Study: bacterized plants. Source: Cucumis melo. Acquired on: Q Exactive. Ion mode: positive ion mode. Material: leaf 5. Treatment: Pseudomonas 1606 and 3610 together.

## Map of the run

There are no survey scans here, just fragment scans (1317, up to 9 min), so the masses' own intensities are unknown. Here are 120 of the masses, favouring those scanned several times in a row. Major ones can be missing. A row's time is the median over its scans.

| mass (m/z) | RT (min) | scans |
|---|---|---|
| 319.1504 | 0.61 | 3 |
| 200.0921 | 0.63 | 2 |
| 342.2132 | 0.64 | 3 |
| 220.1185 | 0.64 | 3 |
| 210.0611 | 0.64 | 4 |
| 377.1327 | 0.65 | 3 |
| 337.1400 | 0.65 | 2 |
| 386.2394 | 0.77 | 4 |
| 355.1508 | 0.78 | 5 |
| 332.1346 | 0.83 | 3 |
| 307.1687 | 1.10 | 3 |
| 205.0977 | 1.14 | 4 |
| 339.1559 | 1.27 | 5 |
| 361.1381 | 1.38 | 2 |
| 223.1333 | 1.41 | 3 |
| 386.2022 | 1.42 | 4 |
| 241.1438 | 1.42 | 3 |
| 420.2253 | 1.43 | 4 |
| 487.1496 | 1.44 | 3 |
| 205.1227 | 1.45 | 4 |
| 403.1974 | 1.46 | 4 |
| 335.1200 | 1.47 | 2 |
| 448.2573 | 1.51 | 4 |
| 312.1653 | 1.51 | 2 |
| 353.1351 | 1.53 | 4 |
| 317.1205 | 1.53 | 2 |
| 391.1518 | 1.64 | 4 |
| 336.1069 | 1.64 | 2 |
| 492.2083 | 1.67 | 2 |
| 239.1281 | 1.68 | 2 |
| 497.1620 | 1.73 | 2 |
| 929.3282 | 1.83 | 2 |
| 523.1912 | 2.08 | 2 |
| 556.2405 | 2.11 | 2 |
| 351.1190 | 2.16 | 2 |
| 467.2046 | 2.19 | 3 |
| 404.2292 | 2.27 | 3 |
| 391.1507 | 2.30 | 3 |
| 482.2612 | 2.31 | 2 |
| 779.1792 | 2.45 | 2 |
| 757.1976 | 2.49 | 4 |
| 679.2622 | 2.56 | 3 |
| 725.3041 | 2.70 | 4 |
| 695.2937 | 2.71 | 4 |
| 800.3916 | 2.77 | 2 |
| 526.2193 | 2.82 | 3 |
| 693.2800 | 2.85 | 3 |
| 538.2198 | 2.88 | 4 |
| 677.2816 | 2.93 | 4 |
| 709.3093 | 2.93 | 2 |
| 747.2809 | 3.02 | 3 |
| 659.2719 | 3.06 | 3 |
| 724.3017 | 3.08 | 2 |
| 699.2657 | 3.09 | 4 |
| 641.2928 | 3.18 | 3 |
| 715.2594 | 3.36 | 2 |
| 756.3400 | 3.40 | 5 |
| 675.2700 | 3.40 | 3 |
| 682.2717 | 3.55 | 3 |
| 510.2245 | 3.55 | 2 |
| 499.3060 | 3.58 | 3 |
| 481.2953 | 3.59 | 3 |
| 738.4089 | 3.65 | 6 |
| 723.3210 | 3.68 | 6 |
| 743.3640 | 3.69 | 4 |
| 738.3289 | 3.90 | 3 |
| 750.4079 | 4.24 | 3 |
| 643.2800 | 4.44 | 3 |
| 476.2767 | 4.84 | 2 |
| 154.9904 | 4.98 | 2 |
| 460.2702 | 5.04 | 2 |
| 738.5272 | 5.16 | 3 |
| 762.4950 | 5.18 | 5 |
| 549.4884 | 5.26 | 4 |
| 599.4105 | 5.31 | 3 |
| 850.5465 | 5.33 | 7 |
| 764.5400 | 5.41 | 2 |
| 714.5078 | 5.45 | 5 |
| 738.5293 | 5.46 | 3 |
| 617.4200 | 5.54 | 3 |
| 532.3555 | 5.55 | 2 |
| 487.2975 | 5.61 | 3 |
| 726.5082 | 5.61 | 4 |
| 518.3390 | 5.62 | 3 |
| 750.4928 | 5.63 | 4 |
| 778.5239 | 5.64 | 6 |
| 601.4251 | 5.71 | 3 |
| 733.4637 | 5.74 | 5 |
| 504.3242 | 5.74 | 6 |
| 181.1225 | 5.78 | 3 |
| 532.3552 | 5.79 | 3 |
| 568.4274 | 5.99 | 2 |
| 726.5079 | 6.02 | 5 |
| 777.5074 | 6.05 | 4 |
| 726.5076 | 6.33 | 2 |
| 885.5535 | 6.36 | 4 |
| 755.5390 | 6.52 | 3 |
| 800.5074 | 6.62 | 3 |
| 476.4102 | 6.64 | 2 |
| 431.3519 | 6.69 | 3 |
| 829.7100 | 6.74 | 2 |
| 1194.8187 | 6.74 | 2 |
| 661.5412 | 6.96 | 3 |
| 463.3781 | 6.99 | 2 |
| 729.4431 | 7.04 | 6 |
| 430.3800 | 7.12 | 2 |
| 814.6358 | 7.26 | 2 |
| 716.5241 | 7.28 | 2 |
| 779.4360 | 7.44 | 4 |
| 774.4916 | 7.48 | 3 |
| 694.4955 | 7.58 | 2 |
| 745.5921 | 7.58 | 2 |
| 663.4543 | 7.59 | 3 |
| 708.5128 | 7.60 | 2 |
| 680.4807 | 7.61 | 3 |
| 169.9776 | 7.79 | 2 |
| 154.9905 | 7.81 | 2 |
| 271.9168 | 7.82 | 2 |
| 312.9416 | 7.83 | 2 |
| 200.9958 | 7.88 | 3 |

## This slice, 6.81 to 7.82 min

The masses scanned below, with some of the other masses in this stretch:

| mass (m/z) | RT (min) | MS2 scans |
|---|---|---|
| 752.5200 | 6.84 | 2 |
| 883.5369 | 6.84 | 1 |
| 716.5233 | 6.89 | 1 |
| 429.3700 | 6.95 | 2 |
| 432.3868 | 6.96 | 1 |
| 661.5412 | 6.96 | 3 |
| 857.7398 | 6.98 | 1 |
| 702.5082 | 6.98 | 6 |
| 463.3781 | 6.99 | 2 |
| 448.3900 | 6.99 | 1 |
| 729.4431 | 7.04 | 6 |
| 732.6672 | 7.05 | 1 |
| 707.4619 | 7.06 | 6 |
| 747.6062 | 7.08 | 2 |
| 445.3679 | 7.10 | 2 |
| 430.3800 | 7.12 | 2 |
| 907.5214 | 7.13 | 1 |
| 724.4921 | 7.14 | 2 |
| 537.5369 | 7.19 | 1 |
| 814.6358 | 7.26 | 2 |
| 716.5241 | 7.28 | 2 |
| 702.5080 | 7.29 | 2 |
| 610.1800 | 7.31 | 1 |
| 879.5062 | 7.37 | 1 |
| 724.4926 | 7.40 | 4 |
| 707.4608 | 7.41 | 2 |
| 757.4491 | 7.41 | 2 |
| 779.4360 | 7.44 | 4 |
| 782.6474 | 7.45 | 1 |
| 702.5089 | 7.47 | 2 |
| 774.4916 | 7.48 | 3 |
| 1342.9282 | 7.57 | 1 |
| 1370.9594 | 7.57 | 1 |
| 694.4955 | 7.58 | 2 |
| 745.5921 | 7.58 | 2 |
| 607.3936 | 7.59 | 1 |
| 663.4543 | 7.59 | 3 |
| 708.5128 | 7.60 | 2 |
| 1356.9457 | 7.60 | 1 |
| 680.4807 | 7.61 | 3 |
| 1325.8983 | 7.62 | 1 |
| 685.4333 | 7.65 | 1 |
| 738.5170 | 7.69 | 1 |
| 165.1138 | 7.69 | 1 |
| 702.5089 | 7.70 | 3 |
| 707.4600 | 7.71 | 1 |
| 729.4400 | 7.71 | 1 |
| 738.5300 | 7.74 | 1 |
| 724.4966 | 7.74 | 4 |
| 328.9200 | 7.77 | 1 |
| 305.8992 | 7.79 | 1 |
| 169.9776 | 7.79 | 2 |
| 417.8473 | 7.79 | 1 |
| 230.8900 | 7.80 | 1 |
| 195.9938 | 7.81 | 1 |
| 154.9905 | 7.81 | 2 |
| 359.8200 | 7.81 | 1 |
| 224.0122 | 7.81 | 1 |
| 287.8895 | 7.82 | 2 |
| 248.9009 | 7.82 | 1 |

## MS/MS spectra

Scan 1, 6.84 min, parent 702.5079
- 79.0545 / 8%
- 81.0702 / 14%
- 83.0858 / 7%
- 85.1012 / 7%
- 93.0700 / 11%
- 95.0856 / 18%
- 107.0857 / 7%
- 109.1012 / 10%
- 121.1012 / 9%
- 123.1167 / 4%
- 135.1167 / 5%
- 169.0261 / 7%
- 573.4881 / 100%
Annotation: Ion formula C38H73NO8P+; adduct and structure open. Class: Glycerophospholipids.
Annotated peaks: 573.4881 = C37H65O4+; 169.0261 = C4H10O5P+; 135.1167 = C10H15+; 123.1167 = C9H15+; 121.1012 = C9H13+; 109.1012 = C8H13+; 107.0857 = C8H11+; 95.0856 = C7H11+; 93.0700 = C7H9+; 85.1012 = C6H13+; 83.0858 = C6H11+; 81.0702 = C6H9+; 79.0545 = C6H7+

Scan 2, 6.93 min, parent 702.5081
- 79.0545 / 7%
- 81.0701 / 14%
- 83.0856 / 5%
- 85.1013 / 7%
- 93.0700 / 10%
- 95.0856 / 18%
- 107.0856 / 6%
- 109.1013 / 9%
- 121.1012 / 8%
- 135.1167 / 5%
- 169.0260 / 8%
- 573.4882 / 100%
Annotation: Ion formula C38H73NO8P+; adduct and structure open. Class: Glycerophospholipids.
Annotated peaks: 573.4882 = C37H65O4+; 169.0260 = C4H10O5P+; 135.1167 = C10H15+; 121.1012 = C9H13+; 109.1013 = C8H13+; 107.0856 = C8H11+; 95.0856 = C7H11+; 93.0700 = C7H9+; 85.1013 = C6H13+; 83.0856 = C6H11+; 81.0701 = C6H9+; 79.0545 = C6H7+

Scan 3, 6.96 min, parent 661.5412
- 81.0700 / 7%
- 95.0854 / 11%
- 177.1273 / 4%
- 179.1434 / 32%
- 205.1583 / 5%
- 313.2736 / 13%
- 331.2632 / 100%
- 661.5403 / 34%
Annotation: Formula only (level 4): C41H72O6, [M+H]+.
Annotated peaks: 661.5403 = precursor; 331.2632 = C22H35O2+; 313.2736 = C19H37O3+; 205.1583 = C14H21O+; 179.1434 = C12H19O+; 177.1273 = C12H17O+; 95.0854 = C7H11+; 81.0700 = C6H9+

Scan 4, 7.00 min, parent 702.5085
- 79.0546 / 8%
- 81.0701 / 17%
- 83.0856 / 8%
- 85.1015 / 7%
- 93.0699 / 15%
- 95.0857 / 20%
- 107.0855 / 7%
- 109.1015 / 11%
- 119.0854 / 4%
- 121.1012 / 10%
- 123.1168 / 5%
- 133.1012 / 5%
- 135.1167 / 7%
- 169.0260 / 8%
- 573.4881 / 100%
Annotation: Ion formula C38H73NO8P+; adduct and structure open. Class: Glycerophospholipids.
Annotated peaks: 573.4881 = C37H65O4+; 169.0260 = C4H10O5P+; 135.1167 = C10H15+; 133.1012 = C10H13+; 123.1168 = C9H15+; 121.1012 = C9H13+; 119.0854 = C9H11+; 109.1015 = C8H13+; 107.0855 = C8H11+; 95.0857 = C7H11+; 93.0699 = C7H9+; 85.1015 = C6H13+; 83.0856 = C6H11+; 81.0701 = C6H9+; 79.0546 = C6H7+

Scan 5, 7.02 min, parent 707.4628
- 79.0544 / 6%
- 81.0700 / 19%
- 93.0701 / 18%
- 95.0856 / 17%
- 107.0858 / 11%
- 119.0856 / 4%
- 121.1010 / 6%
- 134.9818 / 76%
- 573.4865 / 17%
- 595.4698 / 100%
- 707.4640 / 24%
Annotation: Ion C38H69NaO8P+, likely [M+Na]+ of C38H69O8P; structure open. Class: Glycerophospholipids.
Annotated peaks: 707.4640 = precursor; 134.9818 = CH5NaO4P+; 121.1010 = C9H13+; 119.0856 = C9H11+; 107.0858 = C8H11+; 95.0856 = C7H11+; 93.0701 = C7H9+; 81.0700 = C6H9+; 79.0544 = C6H7+

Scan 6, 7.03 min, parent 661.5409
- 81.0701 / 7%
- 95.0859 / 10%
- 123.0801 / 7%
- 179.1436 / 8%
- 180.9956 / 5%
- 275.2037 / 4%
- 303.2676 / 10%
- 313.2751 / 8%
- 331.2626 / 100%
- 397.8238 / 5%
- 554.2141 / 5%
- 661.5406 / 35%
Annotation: Best ion formula, uncertain: C41H73O6+.
Annotated peaks: 661.5406 = precursor; 331.2626 = C22H35O2+; 313.2751 = C19H37O3+; 303.2676 = C21H35O+; 179.1436 = C12H19O+; 123.0801 = C8H11O+; 95.0859 = C7H11+; 81.0701 = C6H9+

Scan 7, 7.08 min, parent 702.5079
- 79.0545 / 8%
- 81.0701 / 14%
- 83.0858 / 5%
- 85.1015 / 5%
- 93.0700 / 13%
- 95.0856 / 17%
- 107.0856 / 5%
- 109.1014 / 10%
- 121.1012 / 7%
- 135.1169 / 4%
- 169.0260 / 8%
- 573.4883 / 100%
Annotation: Ion formula C38H73NO8P+; adduct and structure open. Class: Glycerophospholipids.
Annotated peaks: 573.4883 = C37H65O4+; 169.0260 = C4H10O5P+; 135.1169 = C10H15+; 121.1012 = C9H13+; 109.1014 = C8H13+; 107.0856 = C8H11+; 95.0856 = C7H11+; 93.0700 = C7H9+; 85.1015 = C6H13+; 83.0858 = C6H11+; 81.0701 = C6H9+; 79.0545 = C6H7+

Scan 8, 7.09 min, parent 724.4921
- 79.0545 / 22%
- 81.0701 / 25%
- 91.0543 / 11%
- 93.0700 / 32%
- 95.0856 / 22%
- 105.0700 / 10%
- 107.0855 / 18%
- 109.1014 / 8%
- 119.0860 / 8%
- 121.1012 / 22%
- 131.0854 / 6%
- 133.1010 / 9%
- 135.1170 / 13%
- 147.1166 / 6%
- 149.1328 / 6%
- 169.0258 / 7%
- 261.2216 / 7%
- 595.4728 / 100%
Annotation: Ion formula C38H72NNaO8P+; adduct and structure open. Another ion of the same compound would help confirm this.
Annotated peaks: 261.2216 = C18H29O+; 149.1328 = C11H17+; 147.1166 = C11H15+; 135.1170 = C10H15+; 133.1010 = C10H13+; 131.0854 = C10H11+; 121.1012 = C9H13+; 119.0860 = C9H11+; 109.1014 = C8H13+; 107.0855 = C8H11+; 105.0700 = C8H9+; 95.0856 = C7H11+; 93.0700 = C7H9+; 91.0543 = C7H7+; 81.0701 = C6H9+; 79.0545 = C6H7+

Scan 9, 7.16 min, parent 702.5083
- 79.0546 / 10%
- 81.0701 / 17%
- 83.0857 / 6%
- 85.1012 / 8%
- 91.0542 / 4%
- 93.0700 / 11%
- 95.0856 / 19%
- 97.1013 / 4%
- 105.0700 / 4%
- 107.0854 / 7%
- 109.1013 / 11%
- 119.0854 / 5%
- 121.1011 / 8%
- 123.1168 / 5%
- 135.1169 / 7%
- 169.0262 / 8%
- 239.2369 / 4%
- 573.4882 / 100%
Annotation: Ion formula C38H73NO8P+; adduct and structure open. Class: Glycerophospholipids.
Annotated peaks: 573.4882 = C37H65O4+; 239.2369 = C16H31O+; 169.0262 = C4H10O5P+; 135.1169 = C10H15+; 123.1168 = C9H15+; 121.1011 = C9H13+; 119.0854 = C9H11+; 109.1013 = C8H13+; 107.0854 = C8H11+; 105.0700 = C8H9+; 97.1013 = C7H13+; 95.0856 = C7H11+; 93.0700 = C7H9+; 91.0542 = C7H7+; 85.1012 = C6H13+; 83.0857 = C6H11+; 81.0701 = C6H9+; 79.0546 = C6H7+

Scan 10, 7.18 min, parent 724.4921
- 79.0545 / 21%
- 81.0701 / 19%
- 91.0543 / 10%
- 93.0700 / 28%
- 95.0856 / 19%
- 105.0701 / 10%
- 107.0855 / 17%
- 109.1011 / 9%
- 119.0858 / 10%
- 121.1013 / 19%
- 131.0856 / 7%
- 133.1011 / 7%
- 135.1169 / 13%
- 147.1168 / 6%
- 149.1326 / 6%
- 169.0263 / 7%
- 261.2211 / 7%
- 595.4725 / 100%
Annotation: Ion formula C38H72NNaO8P+; adduct and structure open. Another ion of the same compound would help confirm this.
Annotated peaks: 261.2211 = C18H29O+; 149.1326 = C11H17+; 147.1168 = C11H15+; 135.1169 = C10H15+; 133.1011 = C10H13+; 131.0856 = C10H11+; 121.1013 = C9H13+; 119.0858 = C9H11+; 109.1011 = C8H13+; 107.0855 = C8H11+; 105.0701 = C8H9+; 95.0856 = C7H11+; 93.0700 = C7H9+; 91.0543 = C7H7+; 81.0701 = C6H9+; 79.0545 = C6H7+

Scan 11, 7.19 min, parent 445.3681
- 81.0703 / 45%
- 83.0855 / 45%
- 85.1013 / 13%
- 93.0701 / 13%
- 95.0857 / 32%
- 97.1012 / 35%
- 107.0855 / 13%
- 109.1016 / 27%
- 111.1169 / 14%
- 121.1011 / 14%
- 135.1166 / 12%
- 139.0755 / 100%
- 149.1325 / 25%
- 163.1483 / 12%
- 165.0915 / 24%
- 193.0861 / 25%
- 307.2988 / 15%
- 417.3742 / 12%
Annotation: Ion formula C29H49O3+; adduct and structure open.
Annotated peaks: 417.3742 = C28H49O2+ loss of CO; 307.2988 = C21H39O+ loss of C8H10O2; 193.0861 = C11H13O3+; 165.0915 = C10H13O2+; 163.1483 = C12H19+; 149.1325 = C11H17+; 139.0755 = C8H11O2+; 135.1166 = C10H15+; 121.1011 = C9H13+; 111.1169 = C8H15+; 109.1016 = C8H13+; 107.0855 = C8H11+; 97.1012 = C7H13+; 95.0857 = C7H11+; 93.0701 = C7H9+; 85.1013 = C6H13+; 83.0855 = C6H11+; 81.0703 = C6H9+

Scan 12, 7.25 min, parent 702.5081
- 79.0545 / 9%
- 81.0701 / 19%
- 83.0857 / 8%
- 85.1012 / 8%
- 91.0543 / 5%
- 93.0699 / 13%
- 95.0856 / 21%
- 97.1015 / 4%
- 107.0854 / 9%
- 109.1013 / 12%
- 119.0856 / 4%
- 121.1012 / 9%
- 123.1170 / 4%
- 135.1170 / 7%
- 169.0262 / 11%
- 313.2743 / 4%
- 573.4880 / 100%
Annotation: Ion formula C38H73NO8P+; adduct and structure open. Class: Glycerophospholipids.
Annotated peaks: 573.4880 = C37H65O4+; 313.2743 = C19H37O3+; 169.0262 = C4H10O5P+; 135.1170 = C10H15+; 123.1170 = C9H15+; 121.1012 = C9H13+; 119.0856 = C9H11+; 109.1013 = C8H13+; 107.0854 = C8H11+; 97.1015 = C7H13+; 95.0856 = C7H11+; 93.0699 = C7H9+; 91.0543 = C7H7+; 85.1012 = C6H13+; 83.0857 = C6H11+; 81.0701 = C6H9+; 79.0545 = C6H7+

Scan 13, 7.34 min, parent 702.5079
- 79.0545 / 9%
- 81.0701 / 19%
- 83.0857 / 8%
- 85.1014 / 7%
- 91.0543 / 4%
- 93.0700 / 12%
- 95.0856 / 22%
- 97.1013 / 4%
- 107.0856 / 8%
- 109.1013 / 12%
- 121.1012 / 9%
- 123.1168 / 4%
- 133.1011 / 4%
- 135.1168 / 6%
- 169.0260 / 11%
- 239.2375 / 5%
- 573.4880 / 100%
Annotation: Ion formula C38H73NO8P+; adduct and structure open. Class: Glycerophospholipids.
Annotated peaks: 573.4880 = C37H65O4+; 239.2375 = C16H31O+; 169.0260 = C4H10O5P+; 135.1168 = C10H15+; 133.1011 = C10H13+; 123.1168 = C9H15+; 121.1012 = C9H13+; 109.1013 = C8H13+; 107.0856 = C8H11+; 97.1013 = C7H13+; 95.0856 = C7H11+; 93.0700 = C7H9+; 91.0543 = C7H7+; 85.1014 = C6H13+; 83.0857 = C6H11+; 81.0701 = C6H9+; 79.0545 = C6H7+

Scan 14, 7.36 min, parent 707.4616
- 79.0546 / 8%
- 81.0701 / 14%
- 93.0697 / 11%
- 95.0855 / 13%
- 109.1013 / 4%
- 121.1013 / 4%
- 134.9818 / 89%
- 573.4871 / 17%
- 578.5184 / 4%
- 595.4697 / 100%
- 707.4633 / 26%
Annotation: Ion C38H69NaO8P+, likely [M+Na]+ of C38H69O8P; structure open. Class: Glycerophospholipids.
Annotated peaks: 707.4633 = precursor; 134.9818 = CH5NaO4P+; 121.1013 = C9H13+; 109.1013 = C8H13+; 95.0855 = C7H11+; 93.0697 = C7H9+; 81.0701 = C6H9+; 79.0546 = C6H7+

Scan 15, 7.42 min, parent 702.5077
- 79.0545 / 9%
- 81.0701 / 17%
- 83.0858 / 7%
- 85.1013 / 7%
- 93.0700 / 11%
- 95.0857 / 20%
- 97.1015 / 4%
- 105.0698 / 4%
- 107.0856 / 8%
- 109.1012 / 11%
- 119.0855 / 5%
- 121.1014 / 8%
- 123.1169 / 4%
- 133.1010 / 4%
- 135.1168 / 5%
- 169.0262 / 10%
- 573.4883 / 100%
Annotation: Ion formula C38H73NO8P+; adduct and structure open. Class: Glycerophospholipids.
Annotated peaks: 573.4883 = C37H65O4+; 169.0262 = C4H10O5P+; 135.1168 = C10H15+; 133.1010 = C10H13+; 123.1169 = C9H15+; 121.1014 = C9H13+; 119.0855 = C9H11+; 109.1012 = C8H13+; 107.0856 = C8H11+; 105.0698 = C8H9+; 97.1015 = C7H13+; 95.0857 = C7H11+; 93.0700 = C7H9+; 85.1013 = C6H13+; 83.0858 = C6H11+; 81.0701 = C6H9+; 79.0545 = C6H7+

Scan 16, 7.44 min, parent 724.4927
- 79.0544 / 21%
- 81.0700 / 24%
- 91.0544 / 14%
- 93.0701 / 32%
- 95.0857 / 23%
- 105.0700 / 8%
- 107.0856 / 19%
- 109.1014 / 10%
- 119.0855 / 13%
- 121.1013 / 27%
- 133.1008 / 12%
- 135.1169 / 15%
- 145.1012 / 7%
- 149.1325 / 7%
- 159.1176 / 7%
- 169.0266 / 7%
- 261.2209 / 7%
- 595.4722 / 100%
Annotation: Ion formula C38H72NNaO8P+; adduct and structure open. Another ion of the same compound would help confirm this.
Annotated peaks: 261.2209 = C18H29O+; 159.1176 = C12H15+; 149.1325 = C11H17+; 145.1012 = C11H13+; 135.1169 = C10H15+; 133.1008 = C10H13+; 121.1013 = C9H13+; 119.0855 = C9H11+; 109.1014 = C8H13+; 107.0856 = C8H11+; 105.0700 = C8H9+; 95.0857 = C7H11+; 93.0701 = C7H9+; 91.0544 = C7H7+; 81.0700 = C6H9+; 79.0544 = C6H7+

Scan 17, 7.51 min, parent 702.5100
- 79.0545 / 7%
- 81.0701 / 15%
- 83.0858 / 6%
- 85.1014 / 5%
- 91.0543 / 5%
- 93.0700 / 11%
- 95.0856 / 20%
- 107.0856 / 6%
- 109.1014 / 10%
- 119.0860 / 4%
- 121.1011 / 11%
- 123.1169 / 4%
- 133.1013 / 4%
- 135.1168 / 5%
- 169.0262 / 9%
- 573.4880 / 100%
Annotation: Ion formula C38H73NO8P+; adduct and structure open. Class: Glycerophospholipids.
Annotated peaks: 573.4880 = C37H65O4+; 169.0262 = C4H10O5P+; 135.1168 = C10H15+; 133.1013 = C10H13+; 123.1169 = C9H15+; 121.1011 = C9H13+; 119.0860 = C9H11+; 109.1014 = C8H13+; 107.0856 = C8H11+; 95.0856 = C7H11+; 93.0700 = C7H9+; 91.0543 = C7H7+; 85.1014 = C6H13+; 83.0858 = C6H11+; 81.0701 = C6H9+; 79.0545 = C6H7+

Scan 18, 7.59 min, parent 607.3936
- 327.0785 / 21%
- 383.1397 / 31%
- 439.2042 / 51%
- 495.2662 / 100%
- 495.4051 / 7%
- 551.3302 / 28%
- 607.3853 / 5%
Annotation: Ion C38H56O4P+, likely [M+H]+ of C38H55O4P; structure open.
Annotated peaks: 607.3853 = precursor; 551.3302 = C34H48O4P+ loss of C4H8; 495.2662 = C30H40O4P+ loss of C8H16; 439.2042 = C26H32O4P+ loss of C12H24; 383.1397 = C22H24O4P+; 327.0785 = C18H16O4P+
Candidates for C38H55O4P [M+H]+, with the chance of each: CC(C)(C)c1ccc(OP(=O)(Oc2ccc(C(C)(C)C)cc2C(C)(C)C)Oc2ccc(C(C)(C)C)cc2C(C)(C)C)cc1 (in silico), p=16%; (2-tert-butylphenyl) bis(2,4-ditert-butylphenyl) phosphate, CC(C)(C)c1ccc(OP(=O)(Oc2ccccc2C(C)(C)C)Oc2ccc(C(C)(C)C)cc2C(C)(C)C)c(C(C)(C)C)c1, p=4%; something else, p=80%

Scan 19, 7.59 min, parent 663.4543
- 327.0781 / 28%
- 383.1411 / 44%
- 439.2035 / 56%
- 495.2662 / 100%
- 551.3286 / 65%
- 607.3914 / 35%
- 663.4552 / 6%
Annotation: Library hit: Tris(2,4-di-tert-butylphenyl)phosphate; C42H63O4P; [M+H]+; CC(C)(C)c1ccc(OP(=O)(Oc2ccc(C(C)(C)C)cc2C(C)(C)C)Oc2ccc(C(C)(C)C)cc2C(C)(C)C)c(C(C)(C)C)c1. Class: Organic acids and derivatives > Organic phosphoric acids and derivatives.
Annotated peaks: 663.4552 = precursor; 607.3914 = C38H56O4P+ loss of C4H8; 551.3286 = C34H48O4P+ loss of C8H16; 495.2662 = C30H40O4P+ loss of C12H24; 439.2035 = C26H32O4P+; 383.1411 = C22H24O4P+

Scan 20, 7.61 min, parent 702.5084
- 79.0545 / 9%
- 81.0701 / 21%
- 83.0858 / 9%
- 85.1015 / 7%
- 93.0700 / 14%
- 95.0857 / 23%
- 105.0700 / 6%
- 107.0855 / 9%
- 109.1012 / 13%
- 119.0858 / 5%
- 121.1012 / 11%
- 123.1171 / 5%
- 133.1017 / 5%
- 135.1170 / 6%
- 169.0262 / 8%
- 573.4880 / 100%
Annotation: Ion formula C38H73NO8P+; adduct and structure open. Class: Glycerophospholipids.
Annotated peaks: 573.4880 = C37H65O4+; 169.0262 = C4H10O5P+; 135.1170 = C10H15+; 133.1017 = C10H13+; 123.1171 = C9H15+; 121.1012 = C9H13+; 119.0858 = C9H11+; 109.1012 = C8H13+; 107.0855 = C8H11+; 105.0700 = C8H9+; 95.0857 = C7H11+; 93.0700 = C7H9+; 85.1015 = C6H13+; 83.0858 = C6H11+; 81.0701 = C6H9+; 79.0545 = C6H7+

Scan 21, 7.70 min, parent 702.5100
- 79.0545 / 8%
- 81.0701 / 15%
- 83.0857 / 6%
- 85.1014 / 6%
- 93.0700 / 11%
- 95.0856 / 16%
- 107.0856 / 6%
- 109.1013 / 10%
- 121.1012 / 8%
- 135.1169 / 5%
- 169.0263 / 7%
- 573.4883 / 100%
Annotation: Ion formula C38H73NO8P+; adduct and structure open. Class: Glycerophospholipids.
Annotated peaks: 573.4883 = C37H65O4+; 169.0263 = C4H10O5P+; 135.1169 = C10H15+; 121.1012 = C9H13+; 109.1013 = C8H13+; 107.0856 = C8H11+; 95.0856 = C7H11+; 93.0700 = C7H9+; 85.1014 = C6H13+; 83.0857 = C6H11+; 81.0701 = C6H9+; 79.0545 = C6H7+

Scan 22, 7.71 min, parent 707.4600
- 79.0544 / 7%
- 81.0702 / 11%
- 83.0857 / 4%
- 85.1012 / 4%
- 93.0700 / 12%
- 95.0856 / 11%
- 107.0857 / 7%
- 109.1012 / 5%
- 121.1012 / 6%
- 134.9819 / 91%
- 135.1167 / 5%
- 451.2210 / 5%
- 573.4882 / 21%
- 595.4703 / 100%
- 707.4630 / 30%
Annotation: Ion C38H69NaO8P+, likely [M+Na]+ of C38H69O8P; structure open. Class: Glycerophospholipids.
Annotated peaks: 707.4630 = precursor; 573.4882 = C37H65O4+ loss of CH4NaO4P; 451.2210 = C22H37NaO6P+; 135.1167 = C10H15+; 134.9819 = CH5NaO4P+; 121.1012 = C9H13+; 109.1012 = C8H13+; 107.0857 = C8H11+; 95.0856 = C7H11+; 93.0700 = C7H9+; 85.1012 = C6H13+; 83.0857 = C6H11+; 81.0702 = C6H9+; 79.0544 = C6H7+

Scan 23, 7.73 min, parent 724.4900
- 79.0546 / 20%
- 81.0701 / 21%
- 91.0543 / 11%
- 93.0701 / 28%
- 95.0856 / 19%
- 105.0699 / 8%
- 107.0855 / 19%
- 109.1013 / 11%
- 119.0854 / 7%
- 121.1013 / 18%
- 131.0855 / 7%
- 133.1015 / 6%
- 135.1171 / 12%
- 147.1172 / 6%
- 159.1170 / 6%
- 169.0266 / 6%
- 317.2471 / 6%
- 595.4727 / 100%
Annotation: Ion formula C38H72NNaO8P+; adduct and structure open. Another ion of the same compound would help confirm this.
Annotated peaks: 317.2471 = C21H33O2+; 159.1170 = C12H15+; 147.1172 = C11H15+; 135.1171 = C10H15+; 133.1015 = C10H13+; 131.0855 = C10H11+; 121.1013 = C9H13+; 119.0854 = C9H11+; 109.1013 = C8H13+; 107.0855 = C8H11+; 105.0699 = C8H9+; 95.0856 = C7H11+; 93.0701 = C7H9+; 91.0543 = C7H7+; 81.0701 = C6H9+; 79.0546 = C6H7+

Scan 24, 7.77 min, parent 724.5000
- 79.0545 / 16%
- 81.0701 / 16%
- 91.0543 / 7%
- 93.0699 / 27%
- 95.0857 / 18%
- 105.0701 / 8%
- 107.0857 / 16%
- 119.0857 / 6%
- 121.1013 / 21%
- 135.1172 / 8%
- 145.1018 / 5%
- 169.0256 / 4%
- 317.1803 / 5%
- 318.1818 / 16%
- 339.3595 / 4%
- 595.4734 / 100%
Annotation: Best formula C40H69NO10 as [M+H]+; not identified further.
Annotated peaks: 595.4734 = C39H63O4+; 318.1818 = C19H26O4+•; 145.1018 = C11H13+; 135.1172 = C10H15+; 121.1013 = C9H13+; 119.0857 = C9H11+; 107.0857 = C8H11+; 105.0701 = C8H9+; 95.0857 = C7H11+; 93.0699 = C7H9+; 91.0543 = C7H7+; 81.0701 = C6H9+; 79.0545 = C6H7+

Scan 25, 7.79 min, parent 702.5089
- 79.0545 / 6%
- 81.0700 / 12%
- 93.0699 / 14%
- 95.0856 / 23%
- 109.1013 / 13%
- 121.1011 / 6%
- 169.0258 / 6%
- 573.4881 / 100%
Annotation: Ion formula C38H73NO8P+; adduct and structure open. Class: Glycerophospholipids.
Annotated peaks: 573.4881 = C37H65O4+; 169.0258 = C4H10O5P+; 121.1011 = C9H13+; 109.1013 = C8H13+; 95.0856 = C7H11+; 93.0699 = C7H9+; 81.0700 = C6H9+; 79.0545 = C6H7+

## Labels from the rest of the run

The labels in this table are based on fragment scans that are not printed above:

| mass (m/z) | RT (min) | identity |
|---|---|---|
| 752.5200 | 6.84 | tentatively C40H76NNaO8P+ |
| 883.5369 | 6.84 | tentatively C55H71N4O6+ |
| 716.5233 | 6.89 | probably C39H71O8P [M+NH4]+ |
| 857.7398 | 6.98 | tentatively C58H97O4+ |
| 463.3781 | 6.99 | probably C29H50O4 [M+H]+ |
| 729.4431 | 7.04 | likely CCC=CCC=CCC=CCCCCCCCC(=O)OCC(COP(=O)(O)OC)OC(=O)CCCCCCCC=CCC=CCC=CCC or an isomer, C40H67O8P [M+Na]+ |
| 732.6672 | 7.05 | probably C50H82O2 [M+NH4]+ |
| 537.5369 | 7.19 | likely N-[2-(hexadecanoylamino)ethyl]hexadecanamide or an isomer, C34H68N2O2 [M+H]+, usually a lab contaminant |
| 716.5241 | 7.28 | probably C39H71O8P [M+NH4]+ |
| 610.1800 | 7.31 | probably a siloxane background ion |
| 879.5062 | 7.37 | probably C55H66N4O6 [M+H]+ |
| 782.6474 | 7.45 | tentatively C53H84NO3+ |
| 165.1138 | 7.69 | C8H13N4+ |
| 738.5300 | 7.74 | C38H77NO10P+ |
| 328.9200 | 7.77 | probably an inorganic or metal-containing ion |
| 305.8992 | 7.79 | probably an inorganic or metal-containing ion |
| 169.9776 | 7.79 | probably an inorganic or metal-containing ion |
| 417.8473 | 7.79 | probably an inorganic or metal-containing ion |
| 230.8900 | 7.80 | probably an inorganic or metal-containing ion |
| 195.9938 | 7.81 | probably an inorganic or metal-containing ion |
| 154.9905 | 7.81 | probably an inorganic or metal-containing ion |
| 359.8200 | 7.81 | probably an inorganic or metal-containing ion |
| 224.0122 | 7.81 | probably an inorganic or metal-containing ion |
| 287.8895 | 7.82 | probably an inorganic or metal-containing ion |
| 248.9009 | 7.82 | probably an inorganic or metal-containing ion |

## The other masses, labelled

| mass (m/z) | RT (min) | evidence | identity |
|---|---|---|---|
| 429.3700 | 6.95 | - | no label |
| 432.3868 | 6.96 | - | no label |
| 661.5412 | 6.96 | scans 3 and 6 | probably C41H72O6 [M+H]+ |
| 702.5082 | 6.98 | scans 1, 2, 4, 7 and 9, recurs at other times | C38H73NO8P+ (perhaps background, or a peak's tail) |
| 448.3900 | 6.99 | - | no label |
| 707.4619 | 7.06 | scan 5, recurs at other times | probably C38H69O8P [M+Na]+ (perhaps background, or a peak's tail) |
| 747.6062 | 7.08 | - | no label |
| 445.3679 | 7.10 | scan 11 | C29H49O3+ |
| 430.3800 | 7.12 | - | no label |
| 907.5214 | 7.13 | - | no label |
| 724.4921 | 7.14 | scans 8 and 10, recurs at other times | probably C38H72NNaO8P+ (perhaps background, or a peak's tail) |
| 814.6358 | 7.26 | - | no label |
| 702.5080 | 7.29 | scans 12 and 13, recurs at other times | C38H73NO8P+ (perhaps background, or a peak's tail) |
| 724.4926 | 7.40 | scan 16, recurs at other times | probably C38H72NNaO8P+ (perhaps background, or a peak's tail) |
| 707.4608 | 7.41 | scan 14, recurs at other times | probably C38H69O8P [M+Na]+ (perhaps background, or a peak's tail) |
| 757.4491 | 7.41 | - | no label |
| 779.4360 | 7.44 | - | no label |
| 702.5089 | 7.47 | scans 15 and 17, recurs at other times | C38H73NO8P+ (perhaps background, or a peak's tail) |
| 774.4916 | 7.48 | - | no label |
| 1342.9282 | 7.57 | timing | probably [2M+NH4]+ of the molecule that gives 663.4543 (putatively Tris(2,4-di-tert-butylphenyl)phosphate), usually a lab contaminant |
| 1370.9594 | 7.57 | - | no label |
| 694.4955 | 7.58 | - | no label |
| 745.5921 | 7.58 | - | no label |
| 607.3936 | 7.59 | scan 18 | probably C38H55O4P [M+H]+ |
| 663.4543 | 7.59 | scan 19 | putatively Tris(2,4-di-tert-butylphenyl)phosphate, C42H63O4P [M+H]+, usually a lab contaminant |
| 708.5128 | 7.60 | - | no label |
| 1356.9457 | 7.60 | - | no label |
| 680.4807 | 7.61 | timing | probably [M+NH4]+ of the molecule that gives 663.4543 (putatively Tris(2,4-di-tert-butylphenyl)phosphate), usually a lab contaminant |
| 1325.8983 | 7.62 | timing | probably [2M+H]+ of the molecule that gives 663.4543 (putatively Tris(2,4-di-tert-butylphenyl)phosphate), usually a lab contaminant |
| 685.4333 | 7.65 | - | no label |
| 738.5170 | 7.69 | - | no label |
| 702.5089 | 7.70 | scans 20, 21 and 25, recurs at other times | C38H73NO8P+ (perhaps background, or a peak's tail) |
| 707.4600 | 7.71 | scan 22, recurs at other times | probably C38H69O8P [M+Na]+ (perhaps background, or a peak's tail) |
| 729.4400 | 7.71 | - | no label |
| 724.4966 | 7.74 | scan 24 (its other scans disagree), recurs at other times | probably C40H69NO10 [M+H]+ (perhaps background, or a peak's tail) |

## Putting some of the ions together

- At 7.59 min, 4 masses probably come from one molecule, putatively Tris(2,4-di-tert-butylphenyl)phosphate (C42H63O4P), usually a lab contaminant: 663.4543 [M+H]+, 680.4807 [M+NH4]+, 1325.8983 [2M+H]+ and 1342.9282 [2M+NH4]+.